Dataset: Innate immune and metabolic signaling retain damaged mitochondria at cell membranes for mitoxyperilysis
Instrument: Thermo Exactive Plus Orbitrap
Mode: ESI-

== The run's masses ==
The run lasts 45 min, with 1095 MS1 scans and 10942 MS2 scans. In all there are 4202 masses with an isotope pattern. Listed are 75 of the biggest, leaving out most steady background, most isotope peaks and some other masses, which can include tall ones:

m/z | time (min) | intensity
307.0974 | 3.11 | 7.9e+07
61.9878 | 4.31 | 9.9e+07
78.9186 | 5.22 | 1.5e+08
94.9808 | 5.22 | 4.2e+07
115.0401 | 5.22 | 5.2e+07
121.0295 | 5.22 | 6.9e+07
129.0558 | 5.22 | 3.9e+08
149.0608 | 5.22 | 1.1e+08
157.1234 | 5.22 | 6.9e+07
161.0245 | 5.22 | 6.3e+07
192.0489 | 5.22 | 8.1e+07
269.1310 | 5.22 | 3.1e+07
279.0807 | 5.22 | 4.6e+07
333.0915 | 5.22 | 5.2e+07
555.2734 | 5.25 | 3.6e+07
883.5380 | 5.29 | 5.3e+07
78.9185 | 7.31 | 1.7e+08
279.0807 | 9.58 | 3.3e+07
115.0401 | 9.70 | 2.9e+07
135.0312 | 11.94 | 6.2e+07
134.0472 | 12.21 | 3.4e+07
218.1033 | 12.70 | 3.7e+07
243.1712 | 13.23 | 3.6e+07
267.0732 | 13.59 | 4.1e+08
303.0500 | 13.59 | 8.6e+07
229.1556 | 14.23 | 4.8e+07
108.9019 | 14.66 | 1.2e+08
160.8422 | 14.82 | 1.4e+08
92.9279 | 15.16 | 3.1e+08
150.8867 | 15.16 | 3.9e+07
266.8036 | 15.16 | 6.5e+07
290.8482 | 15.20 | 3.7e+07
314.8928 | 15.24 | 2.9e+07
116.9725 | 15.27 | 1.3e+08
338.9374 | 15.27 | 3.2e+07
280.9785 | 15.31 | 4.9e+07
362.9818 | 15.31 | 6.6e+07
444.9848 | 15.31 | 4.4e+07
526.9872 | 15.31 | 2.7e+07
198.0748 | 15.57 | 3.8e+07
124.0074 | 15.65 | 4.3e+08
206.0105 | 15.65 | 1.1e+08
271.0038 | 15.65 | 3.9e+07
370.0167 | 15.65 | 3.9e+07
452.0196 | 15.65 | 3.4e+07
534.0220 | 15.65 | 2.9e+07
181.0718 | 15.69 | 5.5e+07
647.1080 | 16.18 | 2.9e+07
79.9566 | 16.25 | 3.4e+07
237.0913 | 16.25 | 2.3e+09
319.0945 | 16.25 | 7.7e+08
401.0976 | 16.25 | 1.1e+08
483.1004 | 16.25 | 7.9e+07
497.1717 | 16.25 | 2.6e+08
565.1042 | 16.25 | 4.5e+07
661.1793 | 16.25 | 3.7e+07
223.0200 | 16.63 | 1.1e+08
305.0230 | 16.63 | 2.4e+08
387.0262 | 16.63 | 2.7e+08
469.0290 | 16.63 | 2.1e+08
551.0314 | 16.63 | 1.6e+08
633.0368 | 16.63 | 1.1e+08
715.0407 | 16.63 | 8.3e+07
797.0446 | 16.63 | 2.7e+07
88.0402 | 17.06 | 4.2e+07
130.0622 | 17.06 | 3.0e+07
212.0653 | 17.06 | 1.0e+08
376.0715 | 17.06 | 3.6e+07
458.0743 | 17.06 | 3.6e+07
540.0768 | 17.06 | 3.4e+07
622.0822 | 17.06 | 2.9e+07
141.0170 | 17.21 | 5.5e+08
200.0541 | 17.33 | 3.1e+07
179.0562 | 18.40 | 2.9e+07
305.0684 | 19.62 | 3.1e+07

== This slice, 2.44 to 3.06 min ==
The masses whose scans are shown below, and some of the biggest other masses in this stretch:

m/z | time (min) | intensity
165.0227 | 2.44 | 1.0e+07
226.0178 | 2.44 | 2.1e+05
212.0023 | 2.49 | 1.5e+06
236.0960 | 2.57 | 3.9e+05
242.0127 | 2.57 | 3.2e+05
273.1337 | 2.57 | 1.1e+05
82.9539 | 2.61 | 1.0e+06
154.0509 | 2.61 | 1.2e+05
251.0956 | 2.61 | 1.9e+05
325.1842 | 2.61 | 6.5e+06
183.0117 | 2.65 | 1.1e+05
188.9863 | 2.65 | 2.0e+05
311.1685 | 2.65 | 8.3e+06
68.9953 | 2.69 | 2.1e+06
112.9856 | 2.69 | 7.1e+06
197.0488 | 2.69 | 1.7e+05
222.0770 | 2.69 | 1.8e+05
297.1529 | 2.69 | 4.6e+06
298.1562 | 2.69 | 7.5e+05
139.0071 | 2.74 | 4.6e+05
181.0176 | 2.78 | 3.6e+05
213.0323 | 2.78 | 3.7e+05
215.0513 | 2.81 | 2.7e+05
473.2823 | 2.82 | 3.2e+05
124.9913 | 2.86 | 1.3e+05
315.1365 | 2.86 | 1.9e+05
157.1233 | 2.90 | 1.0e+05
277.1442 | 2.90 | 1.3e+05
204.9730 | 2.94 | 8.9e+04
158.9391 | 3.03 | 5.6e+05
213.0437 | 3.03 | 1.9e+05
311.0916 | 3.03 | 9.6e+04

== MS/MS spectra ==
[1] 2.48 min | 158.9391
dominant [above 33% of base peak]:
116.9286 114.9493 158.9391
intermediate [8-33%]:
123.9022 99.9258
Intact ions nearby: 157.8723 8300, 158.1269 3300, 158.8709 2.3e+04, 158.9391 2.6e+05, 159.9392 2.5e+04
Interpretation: Likely inorganic or metal-containing ion. (p = 0.80)

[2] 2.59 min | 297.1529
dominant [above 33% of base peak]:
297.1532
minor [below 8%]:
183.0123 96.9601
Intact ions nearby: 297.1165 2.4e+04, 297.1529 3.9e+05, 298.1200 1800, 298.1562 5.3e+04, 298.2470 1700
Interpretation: C16H25O3S-; most likely C16H26O3S as [M-H]-. No structure assigned. (p = 0.93). Class: Benzene and substituted derivatives. A better scan would help confirm this.
Structure candidates for C16H26O3S [M-H]-, most likely first: 4-decan-3-ylbenzenesulfonic acid, CCCCCCCC(CC)c1ccc(S(=O)(=O)O)cc1 17%; 4-decan-2-ylbenzenesulfonic acid, CCCCCCCCC(C)c1ccc(S(=O)(=O)O)cc1 6%; 4-decylbenzenesulfonic acid, CCCCCCCCCCc1ccc(S(=O)(=O)O)cc1 4%; 4-decan-5-ylbenzenesulfonic acid, CCCCCC(CCCC)c1ccc(S(=O)(=O)O)cc1 4%; C10-LAS, CCCCCCC(CCC)c1ccc(S(=O)(=O)O)cc1 3%; something else 66%

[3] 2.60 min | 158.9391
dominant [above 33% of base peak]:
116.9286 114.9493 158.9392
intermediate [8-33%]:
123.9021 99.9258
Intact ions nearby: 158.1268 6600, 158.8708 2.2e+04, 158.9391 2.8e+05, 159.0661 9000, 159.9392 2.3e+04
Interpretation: Likely inorganic or metal-containing ion. (p = 0.80)

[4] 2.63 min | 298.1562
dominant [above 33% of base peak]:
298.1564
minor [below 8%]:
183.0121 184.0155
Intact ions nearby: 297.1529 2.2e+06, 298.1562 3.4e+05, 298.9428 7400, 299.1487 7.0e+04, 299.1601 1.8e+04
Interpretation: C16H25O3S-; most likely C16H26O3S as [M-H]-. No structure assigned. (p = 0.93) Class: Benzene and substituted derivatives. The selected precursor is its M+1 isotope peak.

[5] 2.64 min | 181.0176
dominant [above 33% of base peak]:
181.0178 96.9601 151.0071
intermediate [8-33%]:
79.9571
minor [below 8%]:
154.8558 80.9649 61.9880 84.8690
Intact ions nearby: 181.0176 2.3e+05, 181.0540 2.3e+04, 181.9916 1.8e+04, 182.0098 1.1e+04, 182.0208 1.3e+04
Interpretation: C5H9O5S-; most likely C5H10O5S as [M-H]-. No structure assigned. (p = 0.99).
Structure candidates for C5H10O5S [M-H]-, most likely first: CC1(COS(=O)(=O)O)COC1 (in silico) 11%; (5-methyl-2,2-dioxo-1,3,2-dioxathian-5-yl)methanol, CC1(CO)COS(=O)(=O)OC1 7%; something else 82%

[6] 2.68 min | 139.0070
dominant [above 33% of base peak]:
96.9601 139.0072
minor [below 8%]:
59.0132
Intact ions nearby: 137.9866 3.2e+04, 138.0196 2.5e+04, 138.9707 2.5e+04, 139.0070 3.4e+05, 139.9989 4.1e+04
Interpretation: C3H7O4S-; most likely C3H8O4S as [M-H]-. No structure assigned. (p = 0.98). Class: Organic sulfuric acids and derivatives.
Structure candidates for C3H8O4S [M-H]-, most likely first: propyl hydrogen sulfate, CCCOS(=O)(=O)O 12%; propan-2-yl hydrogen sulfate, CC(C)OS(=O)(=O)O 11%; something else 77%

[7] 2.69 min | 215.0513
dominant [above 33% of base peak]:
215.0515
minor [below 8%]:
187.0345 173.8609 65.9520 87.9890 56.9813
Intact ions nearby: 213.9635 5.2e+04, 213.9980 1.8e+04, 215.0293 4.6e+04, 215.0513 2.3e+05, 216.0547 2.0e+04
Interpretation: Likely inorganic or metal-containing ion. A better scan would help confirm this. (p = 0.78)

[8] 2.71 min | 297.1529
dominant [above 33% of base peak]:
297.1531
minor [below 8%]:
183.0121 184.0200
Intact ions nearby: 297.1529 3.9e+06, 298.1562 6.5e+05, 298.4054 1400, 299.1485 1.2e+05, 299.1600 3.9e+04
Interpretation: C16H25O3S-; most likely C16H26O3S as [M-H]-. No structure assigned. (p = 1.00). Class: Benzene and substituted derivatives.
Structure candidates for C16H26O3S [M-H]-, most likely first: 4-decan-2-ylbenzenesulfonic acid, CCCCCCCCC(C)c1ccc(S(=O)(=O)O)cc1 18%; 4-decan-3-ylbenzenesulfonic acid, CCCCCCCC(CC)c1ccc(S(=O)(=O)O)cc1 7%; C10-LAS, CCCCCCC(CCC)c1ccc(S(=O)(=O)O)cc1 5%; 4-decan-5-ylbenzenesulfonic acid, CCCCCC(CCCC)c1ccc(S(=O)(=O)O)cc1 3%; something else 67%

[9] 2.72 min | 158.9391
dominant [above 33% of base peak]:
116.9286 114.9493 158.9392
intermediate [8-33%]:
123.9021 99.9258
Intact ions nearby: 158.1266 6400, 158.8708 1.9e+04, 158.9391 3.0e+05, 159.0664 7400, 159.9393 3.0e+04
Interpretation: Likely inorganic or metal-containing ion. (p = 0.80)

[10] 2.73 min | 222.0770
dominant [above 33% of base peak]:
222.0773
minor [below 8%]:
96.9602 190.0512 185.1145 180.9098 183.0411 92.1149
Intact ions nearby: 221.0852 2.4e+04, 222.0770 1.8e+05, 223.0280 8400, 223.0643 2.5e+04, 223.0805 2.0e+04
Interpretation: Precursor loses CH4O to 190.0512. Tentative composition C11H12NO4-. A better scan would help confirm this.

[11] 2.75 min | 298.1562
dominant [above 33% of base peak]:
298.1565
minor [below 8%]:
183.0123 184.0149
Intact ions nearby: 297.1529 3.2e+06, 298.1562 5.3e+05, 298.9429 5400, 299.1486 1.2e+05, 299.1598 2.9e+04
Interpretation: C16H25O3S-; most likely C16H26O3S as [M-H]-. No structure assigned. The selected precursor is its M+1 isotope peak. (p = 0.93)

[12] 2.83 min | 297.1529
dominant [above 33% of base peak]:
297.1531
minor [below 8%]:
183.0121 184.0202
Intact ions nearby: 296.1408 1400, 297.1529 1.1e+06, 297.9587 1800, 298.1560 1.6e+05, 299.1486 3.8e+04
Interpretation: C16H25O3S-; most likely C16H26O3S as [M-H]-. No structure assigned. (p = 1.00). Class: Benzene and substituted derivatives.
Structure candidates for C16H26O3S [M-H]-, most likely first: 4-decan-2-ylbenzenesulfonic acid, CCCCCCCCC(C)c1ccc(S(=O)(=O)O)cc1 18%; 4-decan-3-ylbenzenesulfonic acid, CCCCCCCC(CC)c1ccc(S(=O)(=O)O)cc1 7%; C10-LAS, CCCCCCC(CCC)c1ccc(S(=O)(=O)O)cc1 5%; 4-decan-5-ylbenzenesulfonic acid, CCCCCC(CCCC)c1ccc(S(=O)(=O)O)cc1 3%; something else 67%

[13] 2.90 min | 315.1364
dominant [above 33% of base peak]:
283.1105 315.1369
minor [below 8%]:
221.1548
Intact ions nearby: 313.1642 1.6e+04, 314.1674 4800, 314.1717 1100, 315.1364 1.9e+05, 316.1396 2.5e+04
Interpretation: Precursor loses CH4O to 283.1105. Ranked ion formulas (unconfirmed): C15H24O5P- 0.85. The first would be C15H25O5P as [M-H]-.

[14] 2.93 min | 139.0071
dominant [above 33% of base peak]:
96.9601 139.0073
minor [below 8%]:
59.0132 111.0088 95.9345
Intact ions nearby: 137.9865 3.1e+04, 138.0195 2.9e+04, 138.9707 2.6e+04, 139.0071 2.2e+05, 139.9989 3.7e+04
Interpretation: Precursor loses C3H6 to 96.9601. C3H7O4S-; most likely C3H8O4S as [M-H]-. No structure assigned. (p = 0.78)

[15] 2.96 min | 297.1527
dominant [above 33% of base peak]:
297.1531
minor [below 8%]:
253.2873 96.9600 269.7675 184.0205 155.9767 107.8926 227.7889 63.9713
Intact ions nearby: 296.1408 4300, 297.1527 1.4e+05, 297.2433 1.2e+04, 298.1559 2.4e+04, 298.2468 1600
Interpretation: Composition C16H25O3S-; not identified further. A better scan would help confirm this.

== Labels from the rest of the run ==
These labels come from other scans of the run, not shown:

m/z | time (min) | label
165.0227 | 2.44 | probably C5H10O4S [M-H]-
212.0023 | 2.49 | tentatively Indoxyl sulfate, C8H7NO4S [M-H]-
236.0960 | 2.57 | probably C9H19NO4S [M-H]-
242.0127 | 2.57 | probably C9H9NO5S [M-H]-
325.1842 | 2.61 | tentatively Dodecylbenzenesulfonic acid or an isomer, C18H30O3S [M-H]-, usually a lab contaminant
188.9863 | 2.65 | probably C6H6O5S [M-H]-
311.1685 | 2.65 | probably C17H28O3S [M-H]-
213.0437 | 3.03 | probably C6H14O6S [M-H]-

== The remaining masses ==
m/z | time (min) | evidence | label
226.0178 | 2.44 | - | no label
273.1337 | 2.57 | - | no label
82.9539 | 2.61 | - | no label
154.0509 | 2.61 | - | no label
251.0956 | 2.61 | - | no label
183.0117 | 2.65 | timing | probably an in-source fragment of the molecule that gives 297.1529 (C16H26O3S)
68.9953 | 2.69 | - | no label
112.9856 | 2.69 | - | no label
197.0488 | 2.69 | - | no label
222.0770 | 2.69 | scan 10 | tentatively C11H12NO4-
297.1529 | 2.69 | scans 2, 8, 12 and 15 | probably C16H26O3S [M-H]-
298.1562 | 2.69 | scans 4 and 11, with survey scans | probably an isotope peak of 297.1529
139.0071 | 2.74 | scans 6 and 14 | probably C3H8O4S [M-H]-
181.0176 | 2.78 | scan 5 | probably C5H10O5S [M-H]-
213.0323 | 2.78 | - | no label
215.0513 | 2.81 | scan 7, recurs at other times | probably an inorganic or metal-containing ion (perhaps background, or a peak's tail)
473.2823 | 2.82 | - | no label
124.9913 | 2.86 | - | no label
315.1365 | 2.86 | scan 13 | no label
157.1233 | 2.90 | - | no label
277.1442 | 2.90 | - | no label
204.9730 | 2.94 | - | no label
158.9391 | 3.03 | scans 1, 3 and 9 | probably an inorganic or metal-containing ion
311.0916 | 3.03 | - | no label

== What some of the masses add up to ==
- At 2.69 min, 2 masses probably come from one molecule, C16H26O3S: 297.1529 [M-H]- and 183.0117 fragment.